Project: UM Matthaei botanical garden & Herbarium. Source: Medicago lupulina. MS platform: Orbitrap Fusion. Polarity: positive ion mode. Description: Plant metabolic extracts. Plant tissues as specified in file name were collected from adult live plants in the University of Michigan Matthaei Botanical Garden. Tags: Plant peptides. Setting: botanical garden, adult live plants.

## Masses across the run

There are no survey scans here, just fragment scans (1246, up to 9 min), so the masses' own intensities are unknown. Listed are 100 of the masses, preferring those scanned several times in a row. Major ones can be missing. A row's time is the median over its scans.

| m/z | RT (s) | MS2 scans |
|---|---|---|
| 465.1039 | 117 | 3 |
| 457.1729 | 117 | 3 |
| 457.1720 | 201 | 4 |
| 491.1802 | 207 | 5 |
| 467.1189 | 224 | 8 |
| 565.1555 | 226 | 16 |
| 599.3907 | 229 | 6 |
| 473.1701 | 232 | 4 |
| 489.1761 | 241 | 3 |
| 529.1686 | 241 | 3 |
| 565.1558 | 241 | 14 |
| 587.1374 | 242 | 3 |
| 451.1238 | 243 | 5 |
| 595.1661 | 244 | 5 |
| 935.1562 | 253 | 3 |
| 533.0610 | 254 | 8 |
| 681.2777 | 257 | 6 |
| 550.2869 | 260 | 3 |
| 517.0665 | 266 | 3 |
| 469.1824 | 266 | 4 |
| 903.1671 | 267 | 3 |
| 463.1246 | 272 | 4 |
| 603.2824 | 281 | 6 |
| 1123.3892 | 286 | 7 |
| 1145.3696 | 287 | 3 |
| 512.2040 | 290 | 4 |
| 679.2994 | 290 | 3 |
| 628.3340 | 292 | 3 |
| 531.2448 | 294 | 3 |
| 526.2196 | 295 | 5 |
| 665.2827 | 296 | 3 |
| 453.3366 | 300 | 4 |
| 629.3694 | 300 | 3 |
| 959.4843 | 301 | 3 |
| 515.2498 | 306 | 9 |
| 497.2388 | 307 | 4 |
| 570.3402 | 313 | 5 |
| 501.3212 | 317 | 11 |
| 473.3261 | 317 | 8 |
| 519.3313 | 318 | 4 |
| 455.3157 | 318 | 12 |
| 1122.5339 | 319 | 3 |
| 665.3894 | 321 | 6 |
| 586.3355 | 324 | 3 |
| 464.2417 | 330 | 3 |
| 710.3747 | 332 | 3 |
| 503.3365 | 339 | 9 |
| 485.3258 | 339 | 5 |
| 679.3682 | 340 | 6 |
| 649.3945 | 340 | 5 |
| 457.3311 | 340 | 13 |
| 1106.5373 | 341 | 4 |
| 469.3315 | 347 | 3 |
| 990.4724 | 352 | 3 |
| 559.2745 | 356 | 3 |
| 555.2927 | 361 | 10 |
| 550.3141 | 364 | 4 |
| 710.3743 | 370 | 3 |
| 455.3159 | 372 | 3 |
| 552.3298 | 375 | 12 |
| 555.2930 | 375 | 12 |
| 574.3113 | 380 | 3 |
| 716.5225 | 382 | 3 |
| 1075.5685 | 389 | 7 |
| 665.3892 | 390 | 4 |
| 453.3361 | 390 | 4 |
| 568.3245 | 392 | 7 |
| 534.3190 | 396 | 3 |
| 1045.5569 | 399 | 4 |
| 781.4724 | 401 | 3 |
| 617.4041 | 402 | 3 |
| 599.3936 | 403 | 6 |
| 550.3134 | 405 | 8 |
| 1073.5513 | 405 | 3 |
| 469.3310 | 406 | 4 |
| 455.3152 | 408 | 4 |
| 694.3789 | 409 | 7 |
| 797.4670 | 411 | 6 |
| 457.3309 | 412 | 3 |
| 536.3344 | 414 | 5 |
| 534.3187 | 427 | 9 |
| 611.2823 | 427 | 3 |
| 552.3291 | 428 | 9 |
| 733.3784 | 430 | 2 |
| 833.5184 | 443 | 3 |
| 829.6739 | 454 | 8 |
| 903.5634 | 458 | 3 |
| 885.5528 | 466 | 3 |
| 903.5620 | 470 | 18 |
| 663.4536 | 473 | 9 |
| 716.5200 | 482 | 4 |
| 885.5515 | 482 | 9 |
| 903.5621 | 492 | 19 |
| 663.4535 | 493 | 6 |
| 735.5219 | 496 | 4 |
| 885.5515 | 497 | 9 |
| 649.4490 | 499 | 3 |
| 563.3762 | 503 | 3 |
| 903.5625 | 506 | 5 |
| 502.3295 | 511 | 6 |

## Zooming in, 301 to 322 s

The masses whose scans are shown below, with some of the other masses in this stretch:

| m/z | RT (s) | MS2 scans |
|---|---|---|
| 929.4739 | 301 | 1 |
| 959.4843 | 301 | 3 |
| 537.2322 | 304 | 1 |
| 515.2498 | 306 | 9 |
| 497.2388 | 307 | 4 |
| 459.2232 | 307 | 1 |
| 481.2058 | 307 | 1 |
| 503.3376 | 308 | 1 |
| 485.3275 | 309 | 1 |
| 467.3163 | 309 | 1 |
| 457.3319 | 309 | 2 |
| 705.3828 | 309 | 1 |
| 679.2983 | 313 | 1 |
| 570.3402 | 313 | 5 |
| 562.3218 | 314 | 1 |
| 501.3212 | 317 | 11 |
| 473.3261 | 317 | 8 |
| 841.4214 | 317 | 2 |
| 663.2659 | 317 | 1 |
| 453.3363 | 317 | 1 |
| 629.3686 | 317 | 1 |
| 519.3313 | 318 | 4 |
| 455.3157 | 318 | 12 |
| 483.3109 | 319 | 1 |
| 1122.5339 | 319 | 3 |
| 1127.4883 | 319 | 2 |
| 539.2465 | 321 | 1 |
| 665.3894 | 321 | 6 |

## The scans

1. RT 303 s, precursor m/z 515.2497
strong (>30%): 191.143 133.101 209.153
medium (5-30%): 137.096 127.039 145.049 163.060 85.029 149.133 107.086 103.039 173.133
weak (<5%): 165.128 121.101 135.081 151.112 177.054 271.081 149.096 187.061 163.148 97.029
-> The ion is C25H39O11+. Confidence 1.00.
Fragment ions:
  85.029: C4H5O2+
  103.039: C4H7O3+
  107.086: C8H11+
  127.039: C6H7O3+
  133.101: C10H13+
  137.096: C9H13O+
  145.049: C6H9O4+
  149.133: C11H17+
  163.060: C6H11O5+
  165.128: C11H17O+
  173.133: C13H17+
  191.143: C13H19O+
  209.153: C13H21O2+

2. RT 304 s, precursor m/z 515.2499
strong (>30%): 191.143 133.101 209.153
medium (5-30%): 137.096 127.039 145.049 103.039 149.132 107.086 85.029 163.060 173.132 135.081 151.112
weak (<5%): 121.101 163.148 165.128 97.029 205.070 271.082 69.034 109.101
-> The ion is C25H39O11+. Confidence 1.00.
Fragment ions:
  85.029: C4H5O2+
  103.039: C4H7O3+
  107.086: C8H11+
  121.101: C9H13+
  127.039: C6H7O3+
  133.101: C10H13+
  135.081: C9H11O+
  137.096: C9H13O+
  145.049: C6H9O4+
  149.132: C11H17+
  151.112: C10H15O+
  163.060: C6H11O5+
  173.132: C13H17+
  191.143: C13H19O+
  209.153: C13H21O2+

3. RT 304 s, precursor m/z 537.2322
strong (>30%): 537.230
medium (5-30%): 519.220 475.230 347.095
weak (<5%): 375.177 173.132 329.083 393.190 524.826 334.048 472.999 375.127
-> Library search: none. Ranked ion formulas (unconfirmed): C31H37O6S+, score 0.09. Small ions: 173.132 C13H17+.

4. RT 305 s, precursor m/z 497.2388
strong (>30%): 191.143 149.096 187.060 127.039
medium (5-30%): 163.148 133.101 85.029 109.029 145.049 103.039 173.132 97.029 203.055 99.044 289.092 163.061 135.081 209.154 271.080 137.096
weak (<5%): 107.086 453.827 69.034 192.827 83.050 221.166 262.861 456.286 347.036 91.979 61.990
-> Ion C25H37O10+, likely [M+H]+ of C25H36O10; structure open. Confidence 0.72.
Fragment ions:
  69.034: C4H5O+
  85.029: C4H5O2+
  97.029: C5H5O2+
  99.044: C5H7O2+
  103.039: C4H7O3+
  107.086: C8H11+
  109.029: C6H5O2+
  127.039: C6H7O3+
  133.101: C10H13+
  135.081: C9H11O+
  137.096: C9H13O+
  145.049: C6H9O4+
  149.096: C10H13O+
  163.061: C6H11O5+
  163.148: C12H19+
  173.132: C13H17+
  187.060: C8H11O5+
  191.143: C13H19O+
  203.055: C8H11O6+
  209.154: C13H21O2+
  271.080: C12H15O7+
  289.092: C12H17O8+

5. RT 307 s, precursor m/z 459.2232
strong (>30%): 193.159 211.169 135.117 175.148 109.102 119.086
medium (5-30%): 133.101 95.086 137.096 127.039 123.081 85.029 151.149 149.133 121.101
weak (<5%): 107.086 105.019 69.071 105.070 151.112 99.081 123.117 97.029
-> [M+H]+ of C22H34O10; a weak lead is CC1=CC(=O)CC(C)(C)C1CCC(C)OC1OC(COC(=O)CC(=O)O)C(O)C(O)C1O or something close to it. Confidence 0.70. Class: Fatty Acyls.
Fragment ions:
  85.029: C4H5O2+
  95.086: C7H11+
  107.086: C8H11+
  109.102: C8H13+
  119.086: C9H11+
  121.101: C9H13+
  123.081: C8H11O+
  127.039: C6H7O3+
  133.101: C10H13+
  135.117: C10H15+
  137.096: C9H13O+
  149.133: C11H17+
  151.149: C11H19+
  175.148: C13H19+
  193.159: C13H21O+
  211.169: C13H23O2+

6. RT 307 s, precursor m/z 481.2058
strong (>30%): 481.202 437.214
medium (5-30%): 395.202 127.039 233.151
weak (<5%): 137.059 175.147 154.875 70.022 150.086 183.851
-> Elutes with scan 5, and together they fit one molecule, C22H34O10, as [M+H]+ there and [M+Na]+ here. The ion is then C22H34NaO10+.
Structure candidates for C22H34O10 [M+Na]+, most likely first:
  CC1=CC(=O)CC(C)(C)C1CCC(C)OC1OC(COC(=O)CC(=O)O)C(O)C(O)C1O: 0.29
  other: 0.71
Fragment ions:
  127.039: C6H7O3+
  137.059: C8H9O2+
  233.151: C13H22NaO2+
  437.214: C21H34NaO8+ loss of CO2
  481.202: C22H34NaO10+ (precursor)

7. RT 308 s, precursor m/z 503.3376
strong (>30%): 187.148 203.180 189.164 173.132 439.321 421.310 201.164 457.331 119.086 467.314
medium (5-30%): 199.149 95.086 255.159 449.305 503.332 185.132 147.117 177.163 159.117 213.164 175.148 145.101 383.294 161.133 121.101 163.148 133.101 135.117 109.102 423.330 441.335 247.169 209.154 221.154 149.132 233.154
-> Ion C30H47O6+, likely [M+H]+ of C30H46O6; structure open. Confidence 0.90. Class: Prenol lipids.
Fragment ions:
  95.086: C7H11+
  109.102: C8H13+
  119.086: C9H11+
  121.101: C9H13+
  133.101: C10H13+
  135.117: C10H15+
  145.101: C11H13+
  147.117: C11H15+
  149.132: C11H17+
  159.117: C12H15+
  161.133: C12H17+
  163.148: C12H19+
  173.132: C13H17+
  175.148: C13H19+
  177.163: C13H21+
  185.132: C14H17+
  187.148: C14H19+
  189.164: C14H21+
  199.149: C15H19+
  201.164: C15H21+
  203.180: C15H23+
  209.154: C13H21O2+
  213.164: C16H21+
  221.154: C14H21O2+
  233.154: C15H21O2+
  247.169: C16H23O2+
  255.159: C14H23O4+
  383.294: C26H39O2+
  421.310: C29H41O2+
  439.321: C29H43O3+ loss of CH2O2 + H2O
  449.305: C30H41O3+ loss of 3 H2O
  457.331: C29H45O4+ loss of CH2O2
  503.332: C30H47O6+ (precursor)

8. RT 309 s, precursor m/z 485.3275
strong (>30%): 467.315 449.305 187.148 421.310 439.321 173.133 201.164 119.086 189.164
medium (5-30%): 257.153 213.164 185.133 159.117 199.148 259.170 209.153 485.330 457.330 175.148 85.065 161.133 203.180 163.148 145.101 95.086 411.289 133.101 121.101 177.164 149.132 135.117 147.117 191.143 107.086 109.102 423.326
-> Appears at about the same time as scan 7, and the two masses fit one molecule, C30H46O6, as [M+H]+ there and [M+H-H2O]+ here. That would make the ion C30H45O5+.
Structure candidates, most likely first:
  ilexgeninA, CC1CCC2(C(=O)O)CCC3(C)C(=CCC4C5(C)CCC(O)C(C)(C(=O)O)C5CCC43C)C2C1(C)O as [M+H-H2O]+: 0.08
  C=C(C)C1CCC2(C(=O)O)CCC3(C(=O)O)C(CCC4C5(C)CCC(=O)C(C)(C)C5CCC43C)C12 as [M+H]+: 0.04
  other: 0.88
Fragment ions:
  85.065: C5H9O+
  95.086: C7H11+
  107.086: C8H11+
  109.102: C8H13+
  119.086: C9H11+
  121.101: C9H13+
  133.101: C10H13+
  135.117: C10H15+
  145.101: C11H13+
  147.117: C11H15+
  149.132: C11H17+
  159.117: C12H15+
  161.133: C12H17+
  163.148: C12H19+
  173.133: C13H17+
  175.148: C13H19+
  177.164: C13H21+
  185.133: C14H17+
  187.148: C14H19+
  189.164: C14H21+
  191.143: C13H19O+
  199.148: C15H19+
  201.164: C15H21+
  203.180: C15H23+
  209.153: C13H21O2+
  213.164: C16H21+
  257.153: C17H21O2+
  259.170: C17H23O2+
  411.289: C27H39O3+ loss of C3H6O2
  421.310: C29H41O2+ loss of CH2O2 + H2O
  423.326: C29H43O2+ loss of CH2O3
  439.321: C29H43O3+ loss of CH2O2
  449.305: C30H41O3+ loss of 2 H2O
  457.330: C29H45O4+ loss of CO
  467.315: C30H43O4+ loss of H2O
  485.330: C30H45O5+ (precursor)

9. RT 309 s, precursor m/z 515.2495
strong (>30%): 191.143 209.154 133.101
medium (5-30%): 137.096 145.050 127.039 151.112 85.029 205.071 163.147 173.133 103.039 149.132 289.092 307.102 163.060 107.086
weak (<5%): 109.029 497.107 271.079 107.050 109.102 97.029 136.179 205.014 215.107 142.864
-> Ion C25H39O11+, likely [M+H]+ of C25H38O11; structure open. Confidence 0.84.
Structure candidates for C25H38O11 [M+H]+, most likely first:
  CC1=CC(=O)CC(C)(C)C1C=CC(C)OC1OC(CO)C(O)C(OC(=O)CC(C)(O)CC(=O)O)C1O (in silico): 0.09
  CC1=CC(=O)CC(C)(C)C1C=CC(C)OC1OC(COC(=O)CC(C)(O)CC(=O)O)C(O)C(O)C1O (in silico): 0.09
  other: 0.82
Fragment ions:
  85.029: C4H5O2+
  103.039: C4H7O3+
  107.086: C8H11+
  109.029: C6H5O2+
  127.039: C6H7O3+
  133.101: C10H13+
  137.096: C9H13O+
  145.050: C6H9O4+
  149.132: C11H17+
  151.112: C10H15O+
  163.060: C6H11O5+
  173.133: C13H17+
  191.143: C13H19O+
  205.071: C8H13O6+
  209.154: C13H21O2+
  289.092: C12H17O8+
  307.102: C12H19O9+

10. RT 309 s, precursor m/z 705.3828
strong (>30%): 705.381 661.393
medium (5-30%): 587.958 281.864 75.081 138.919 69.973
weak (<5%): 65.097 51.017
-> Ion formula probably C36H58NaO12+. Confidence 0.74.
Fragment ions:
  75.081: C4H11O+
  661.393: C35H58NaO10+ loss of CO2
  705.381: C36H58NaO12+ (precursor)

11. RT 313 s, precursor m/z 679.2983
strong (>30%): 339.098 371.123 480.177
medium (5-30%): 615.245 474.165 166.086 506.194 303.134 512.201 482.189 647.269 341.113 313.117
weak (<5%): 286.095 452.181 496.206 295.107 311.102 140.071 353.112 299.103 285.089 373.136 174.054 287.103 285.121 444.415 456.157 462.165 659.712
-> Ion C35H43N4O10+, likely [M+H]+ of C35H42N4O10; structure open. A better scan would help confirm this. Confidence 0.73.
Structure candidates for C35H42N4O10 [M+H]+, most likely first:
  Hv-NCC-1, COC(=O)C1C(=O)c2c([nH]c(Cc3[nH]c(C=O)c(C)c3CCO)c2C)C1c1[nH]c(CC2NC(=O)C(C(O)CO)=C2C)c(C)c1CCC(=O)O: 0.40
  other: 0.60
Fragment ions:
  166.086: C9H12NO2+
  295.107: C17H15N2O3+
  303.134: C16H19N2O4+
  339.098: C18H15N2O5+
  341.113: C18H17N2O5+
  371.123: C19H19N2O6+
  452.181: C24H26N3O6+
  474.165: C26H24N3O6+
  480.177: C25H26N3O7+
  506.194: C27H28N3O7+
  615.245: C33H35N4O8+

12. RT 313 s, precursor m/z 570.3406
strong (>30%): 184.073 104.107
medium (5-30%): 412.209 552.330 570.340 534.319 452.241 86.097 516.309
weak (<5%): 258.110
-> Tentatively the lipid LPC 18:1;O3 (C26H52NO10P, [M+H]+). Confidence 0.94.
Fragment ions:
  86.097: C5H12N+
  104.107: C5H14NO+
  184.073: C5H15NO4P+
  412.209: C17H35NO8P+
  452.241: C20H39NO8P+
  516.309: C26H47NO7P+ loss of 3 H2O
  534.319: C26H49NO8P+ loss of 2 H2O
  552.330: C26H51NO9P+ loss of H2O
  570.340: C26H53NO10P+ (precursor)

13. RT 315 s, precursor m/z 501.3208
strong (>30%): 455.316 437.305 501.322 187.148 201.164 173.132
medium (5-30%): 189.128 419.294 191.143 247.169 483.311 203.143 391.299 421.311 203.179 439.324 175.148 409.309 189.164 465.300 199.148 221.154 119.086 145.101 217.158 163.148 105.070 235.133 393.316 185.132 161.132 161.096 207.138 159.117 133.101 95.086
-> The ion is C30H45O6+. Confidence 1.00.
Fragment ions:
  95.086: C7H11+
  105.070: C8H9+
  119.086: C9H11+
  133.101: C10H13+
  145.101: C11H13+
  159.117: C12H15+
  161.096: C11H13O+
  161.132: C12H17+
  163.148: C12H19+
  173.132: C13H17+
  175.148: C13H19+
  185.132: C14H17+
  187.148: C14H19+
  189.128: C13H17O+
  189.164: C14H21+
  191.143: C13H19O+
  199.148: C15H19+
  201.164: C15H21+
  203.143: C14H19O+
  203.179: C15H23+
  207.138: C13H19O2+
  217.158: C15H21O+
  221.154: C14H21O2+
  235.133: C14H19O3+
  247.169: C16H23O2+
  391.299: C28H39O+
  393.316: C28H41O+
  409.309: C28H41O2+ loss of C2H4O4
  419.294: C29H39O2+
  421.311: C29H41O2+ loss of CH4O4
  437.305: C29H41O3+ loss of CH2O2 + H2O
  439.324: C29H43O3+ loss of CH2O3
  455.316: C29H43O4+ loss of CH2O2
  465.300: C30H41O4+ loss of 2 H2O
  483.311: C30H43O5+ loss of H2O
  501.322: C30H45O6+ (precursor)

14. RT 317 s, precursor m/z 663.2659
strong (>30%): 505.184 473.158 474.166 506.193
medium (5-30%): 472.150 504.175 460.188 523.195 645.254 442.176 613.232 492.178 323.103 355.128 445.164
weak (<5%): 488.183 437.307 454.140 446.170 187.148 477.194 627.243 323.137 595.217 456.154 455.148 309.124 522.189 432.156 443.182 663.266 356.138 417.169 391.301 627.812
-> Ion formula probably C34H39N4O10+. Confidence 0.50.
Fragment ions:
  323.103: C18H15N2O4+
  355.128: C19H19N2O5+
  442.176: C26H24N3O4+
  454.140: C26H20N3O5+
  460.188: C26H26N3O5+
  472.150: C26H22N3O6+
  474.166: C26H24N3O6+
  488.183: C27H26N3O6+
  492.178: C26H26N3O7+
  506.193: C27H28N3O7+
  523.195: C29H31O9+
  613.232: C33H33N4O8+
  645.254: C34H37N4O9+ loss of H2O
  663.266: C34H39N4O10+ (precursor)

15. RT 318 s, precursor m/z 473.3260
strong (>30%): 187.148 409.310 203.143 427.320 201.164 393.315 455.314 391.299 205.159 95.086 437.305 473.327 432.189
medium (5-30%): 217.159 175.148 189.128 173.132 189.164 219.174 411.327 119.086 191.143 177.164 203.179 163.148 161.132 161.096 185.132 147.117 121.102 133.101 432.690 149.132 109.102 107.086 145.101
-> The ion is C29H45O5+. Confidence 1.00. Class: Prenol lipids.
Fragment ions:
  95.086: C7H11+
  107.086: C8H11+
  109.102: C8H13+
  119.086: C9H11+
  121.102: C9H13+
  133.101: C10H13+
  145.101: C11H13+
  147.117: C11H15+
  149.132: C11H17+
  161.096: C11H13O+
  161.132: C12H17+
  163.148: C12H19+
  173.132: C13H17+
  175.148: C13H19+
  177.164: C13H21+
  185.132: C14H17+
  187.148: C14H19+
  189.128: C13H17O+
  189.164: C14H21+
  191.143: C13H19O+
  201.164: C15H21+
  203.143: C14H19O+
  203.179: C15H23+
  205.159: C14H21O+
  217.159: C15H21O+
  219.174: C15H23O+
  391.299: C28H39O+
  393.315: C28H41O+ loss of CH4O4
  409.310: C28H41O2+ loss of CH2O2 + H2O
  411.327: C28H43O2+ loss of CH2O3
  427.320: C28H43O3+ loss of CH2O2
  437.305: C29H41O3+ loss of 2 H2O
  455.314: C29H43O4+ loss of H2O
  473.327: C29H45O5+ (precursor)

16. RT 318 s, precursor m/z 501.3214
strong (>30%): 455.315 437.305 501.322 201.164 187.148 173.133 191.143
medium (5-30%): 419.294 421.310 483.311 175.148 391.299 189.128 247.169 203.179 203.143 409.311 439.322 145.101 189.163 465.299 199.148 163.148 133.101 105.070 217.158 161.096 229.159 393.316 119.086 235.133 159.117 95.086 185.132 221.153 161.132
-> The ion is C30H45O6+. Confidence 1.00.
Fragment ions:
  95.086: C7H11+
  105.070: C8H9+
  119.086: C9H11+
  133.101: C10H13+
  145.101: C11H13+
  159.117: C12H15+
  161.096: C11H13O+
  161.132: C12H17+
  163.148: C12H19+
  173.133: C13H17+
  175.148: C13H19+
  185.132: C14H17+
  187.148: C14H19+
  189.128: C13H17O+
  189.163: C14H21+
  191.143: C13H19O+
  199.148: C15H19+
  201.164: C15H21+
  203.143: C14H19O+
  203.179: C15H23+
  217.158: C15H21O+
  221.153: C14H21O2+
  229.159: C16H21O+
  235.133: C14H19O3+
  247.169: C16H23O2+
  391.299: C28H39O+
  393.316: C28H41O+
  409.311: C28H41O2+ loss of C2H4O4
  419.294: C29H39O2+
  421.310: C29H41O2+ loss of CH4O4
  437.305: C29H41O3+ loss of CH2O2 + H2O
  439.322: C29H43O3+ loss of CH2O3
  455.315: C29H43O4+ loss of CH2O2
  465.299: C30H41O4+ loss of 2 H2O
  483.311: C30H43O5+ loss of H2O
  501.322: C30H45O6+ (precursor)

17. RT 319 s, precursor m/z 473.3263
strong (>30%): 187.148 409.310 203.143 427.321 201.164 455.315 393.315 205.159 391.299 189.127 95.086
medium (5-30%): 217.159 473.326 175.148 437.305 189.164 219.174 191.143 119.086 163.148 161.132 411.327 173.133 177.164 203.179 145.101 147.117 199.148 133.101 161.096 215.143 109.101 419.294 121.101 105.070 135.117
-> The ion is C29H45O5+. Confidence 1.00. Class: Prenol lipids.
Fragment ions:
  95.086: C7H11+
  105.070: C8H9+
  109.101: C8H13+
  119.086: C9H11+
  121.101: C9H13+
  133.101: C10H13+
  135.117: C10H15+
  145.101: C11H13+
  147.117: C11H15+
  161.096: C11H13O+
  161.132: C12H17+
  163.148: C12H19+
  173.133: C13H17+
  175.148: C13H19+
  177.164: C13H21+
  187.148: C14H19+
  189.127: C13H17O+
  189.164: C14H21+
  191.143: C13H19O+
  199.148: C15H19+
  201.164: C15H21+
  203.143: C14H19O+
  203.179: C15H23+
  205.159: C14H21O+
  215.143: C15H19O+
  217.159: C15H21O+
  219.174: C15H23O+
  391.299: C28H39O+
  393.315: C28H41O+ loss of CH4O4
  409.310: C28H41O2+ loss of CH2O2 + H2O
  411.327: C28H43O2+ loss of CH2O3
  419.294: C29H39O2+ loss of 3 H2O
  427.321: C28H43O3+ loss of CH2O2
  437.305: C29H41O3+ loss of 2 H2O
  455.315: C29H43O4+ loss of H2O
  473.326: C29H45O5+ (precursor)

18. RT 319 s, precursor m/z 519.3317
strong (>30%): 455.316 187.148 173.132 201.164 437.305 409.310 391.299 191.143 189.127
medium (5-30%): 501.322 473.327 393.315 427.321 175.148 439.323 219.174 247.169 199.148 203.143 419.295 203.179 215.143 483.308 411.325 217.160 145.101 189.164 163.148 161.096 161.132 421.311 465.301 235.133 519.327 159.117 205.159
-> C30H46O7, [M+H]+: Bartogenic Acid or an isomer (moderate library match). CC1(C)CCC2(C(=O)O)CCC3(C)C(=CCC4C5(C)CC(O)C(O)C(C)(C(=O)O)C5CCC43C)C2C1O. Compound class: Lipids and lipid-like molecules > Prenol lipids.
Fragment ions:
  173.132: C13H17+
  175.148: C13H19+
  187.148: C14H19+
  189.127: C13H17O+
  189.164: C14H21+
  191.143: C13H19O+
  201.164: C15H21+
  203.179: C15H23+
  219.174: C15H23O+
  247.169: C16H23O2+
  391.299: C28H39O+
  437.305: C29H41O3+
  439.323: C29H43O3+ loss of CH4O4
  455.316: C29H43O4+ loss of CH2O2 + H2O
  519.327: C30H47O7+ (precursor)

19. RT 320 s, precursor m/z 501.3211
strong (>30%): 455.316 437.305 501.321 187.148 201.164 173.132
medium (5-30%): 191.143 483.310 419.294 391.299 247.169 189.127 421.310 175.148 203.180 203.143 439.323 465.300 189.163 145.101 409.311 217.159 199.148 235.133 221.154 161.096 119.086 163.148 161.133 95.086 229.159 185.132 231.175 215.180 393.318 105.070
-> Appears at about the same time as scan 18, and the two masses fit one molecule, C30H46O7, as [M+H]+ there and [M+H-H2O]+ here. The ion is then C30H45O6+.
Fragment ions:
  95.086: C7H11+
  105.070: C8H9+
  119.086: C9H11+
  145.101: C11H13+
  161.096: C11H13O+
  161.133: C12H17+
  163.148: C12H19+
  173.132: C13H17+
  175.148: C13H19+
  185.132: C14H17+
  187.148: C14H19+
  189.127: C13H17O+
  189.163: C14H21+
  191.143: C13H19O+
  199.148: C15H19+
  201.164: C15H21+
  203.143: C14H19O+
  203.180: C15H23+
  215.180: C16H23+
  217.159: C15H21O+
  221.154: C14H21O2+
  229.159: C16H21O+
  231.175: C16H23O+
  235.133: C14H19O3+
  247.169: C16H23O2+
  391.299: C28H39O+
  393.318: C28H41O+
  409.311: C28H41O2+ loss of C2H4O4
  419.294: C29H39O2+
  421.310: C29H41O2+ loss of CH4O4
  437.305: C29H41O3+ loss of CH2O2 + H2O
  439.323: C29H43O3+ loss of CH2O3
  455.316: C29H43O4+ loss of CH2O2
  465.300: C30H41O4+ loss of 2 H2O
  483.310: C30H43O5+ loss of H2O
  501.321: C30H45O6+ (precursor)

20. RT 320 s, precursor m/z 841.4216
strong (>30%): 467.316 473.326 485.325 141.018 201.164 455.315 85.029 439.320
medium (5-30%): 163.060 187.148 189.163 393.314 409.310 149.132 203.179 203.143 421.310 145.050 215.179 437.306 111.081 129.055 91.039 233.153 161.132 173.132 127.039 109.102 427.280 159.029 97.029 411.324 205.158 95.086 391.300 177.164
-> Ion C42H65O17+, likely [M+H]+ of C42H64O17; structure open. Confidence 0.93.
Fragment ions:
  85.029: C4H5O2+
  91.039: C3H7O3+
  95.086: C7H11+
  97.029: C5H5O2+
  109.102: C8H13+
  111.081: C7H11O+
  127.039: C6H7O3+
  129.055: C6H9O3+
  141.018: C6H5O4+
  145.050: C6H9O4+
  149.132: C11H17+
  159.029: C6H7O5+
  161.132: C12H17+
  163.060: C6H11O5+
  173.132: C13H17+
  177.164: C13H21+
  187.148: C14H19+
  189.163: C14H21+
  201.164: C15H21+
  203.143: C14H19O+
  203.179: C15H23+
  205.158: C14H21O+
  215.179: C16H23+
  233.153: C15H21O2+
  391.300: C28H39O+
  393.314: C28H41O+
  409.310: C28H41O2+
  421.310: C29H41O2+
  437.306: C29H41O3+
  439.320: C29H43O3+
  455.315: C29H43O4+
  467.316: C30H43O4+
  473.326: C29H45O5+
  485.325: C30H45O5+

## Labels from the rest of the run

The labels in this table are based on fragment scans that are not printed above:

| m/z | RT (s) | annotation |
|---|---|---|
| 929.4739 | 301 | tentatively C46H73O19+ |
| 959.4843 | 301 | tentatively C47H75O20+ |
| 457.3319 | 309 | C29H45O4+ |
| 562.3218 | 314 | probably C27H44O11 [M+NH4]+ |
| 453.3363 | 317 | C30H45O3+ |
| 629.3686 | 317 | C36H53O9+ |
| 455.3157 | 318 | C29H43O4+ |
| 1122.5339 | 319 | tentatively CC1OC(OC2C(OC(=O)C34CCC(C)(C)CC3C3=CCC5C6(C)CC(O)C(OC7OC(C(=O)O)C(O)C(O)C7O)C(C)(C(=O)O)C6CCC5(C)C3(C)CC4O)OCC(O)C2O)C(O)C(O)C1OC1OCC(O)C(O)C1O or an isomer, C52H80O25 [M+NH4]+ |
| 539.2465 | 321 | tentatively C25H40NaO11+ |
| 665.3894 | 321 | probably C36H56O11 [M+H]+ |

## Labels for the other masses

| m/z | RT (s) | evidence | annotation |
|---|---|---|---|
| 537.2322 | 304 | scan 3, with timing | probably [M+Na]+ of the molecule that gives 515.2498 (C25H38O11) |
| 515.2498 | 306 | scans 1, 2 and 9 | probably C25H38O11 [M+H]+ |
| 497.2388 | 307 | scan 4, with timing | probably [M+H-H2O]+ of the molecule that gives 515.2498 (C25H38O11) |
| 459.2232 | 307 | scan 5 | tentatively CC1=CC(=O)CC(C)(C)C1CCC(C)OC1OC(COC(=O)CC(=O)O)C(O)C(O)C1O or an isomer, C22H34O10 [M+H]+ |
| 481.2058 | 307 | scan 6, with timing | probably [M+Na]+ of the molecule that gives 459.2232 (C22H34O10) |
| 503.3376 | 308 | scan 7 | probably C30H46O6 [M+H]+ |
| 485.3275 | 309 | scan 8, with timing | probably [M+H-H2O]+ of the molecule that gives 503.3376 (C30H46O6) |
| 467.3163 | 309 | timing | probably [M+H-2H2O]+ of the molecule that gives 503.3376 (C30H46O6) |
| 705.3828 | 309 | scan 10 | tentatively C36H58NaO12+ |
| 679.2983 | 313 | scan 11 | probably C35H42N4O10 [M+H]+ |
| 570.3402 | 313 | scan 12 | tentatively LPC 18:1;O3, C26H52NO10P [M+H]+ |
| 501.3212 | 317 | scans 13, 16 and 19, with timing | probably [M+H-H2O]+ of the molecule that gives 519.3313 (tentatively Bartogenic Acid or an isomer) |
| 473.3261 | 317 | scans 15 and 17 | C29H45O5+ |
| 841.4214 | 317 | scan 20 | probably C42H64O17 [M+H]+ |
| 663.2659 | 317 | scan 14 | tentatively C34H39N4O10+ |
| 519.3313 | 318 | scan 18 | tentatively Bartogenic Acid or an isomer, C30H46O7 [M+H]+ |
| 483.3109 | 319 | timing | probably [M+H-2H2O]+ of the molecule that gives 519.3313 (tentatively Bartogenic Acid or an isomer) |
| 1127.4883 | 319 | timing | probably [M+Na]+ of the molecule that gives 1122.5339 (C52H80O25) |

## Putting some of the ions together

- At 306 s, 3 masses probably come from one molecule, C25H38O11: 515.2498 [M+H]+, 537.2322 [M+Na]+ and 497.2388 [M+H-H2O]+.
- At 307 s, 2 masses probably come from one molecule, tentatively CC1=CC(=O)CC(C)(C)C1CCC(C)OC1OC(COC(=O)CC(=O)O)C(O)C(O)C1O or an isomer (C22H34O10): 459.2232 [M+H]+ and 481.2058 [M+Na]+.
- At 308 s, 3 masses probably come from one molecule, C30H46O6: 503.3376 [M+H]+, 485.3275 [M+H-H2O]+ and 467.3163 [M+H-2H2O]+.
- At 318 s, 3 masses probably come from one molecule, tentatively Bartogenic Acid or an isomer (C30H46O7): 519.3313 [M+H]+, 501.3212 [M+H-H2O]+ and 483.3109 [M+H-2H2O]+.
- At 319 s, 2 masses probably come from one molecule, tentatively CC1OC(OC2C(OC(=O)C34CCC(C)(C)CC3C3=CCC5C6(C)CC(O)C(OC7OC(C(=O)O)C(O)C(O)C7O)C(C)(C(=O)O)C6CCC5(C)C3(C)CC4O)OCC(O)C2O)C(O)C(O)C1OC1OCC(O)C(O)C1O or an isomer (C52H80O25): 1122.5339 [M+NH4]+ and 1127.4883 [M+Na]+.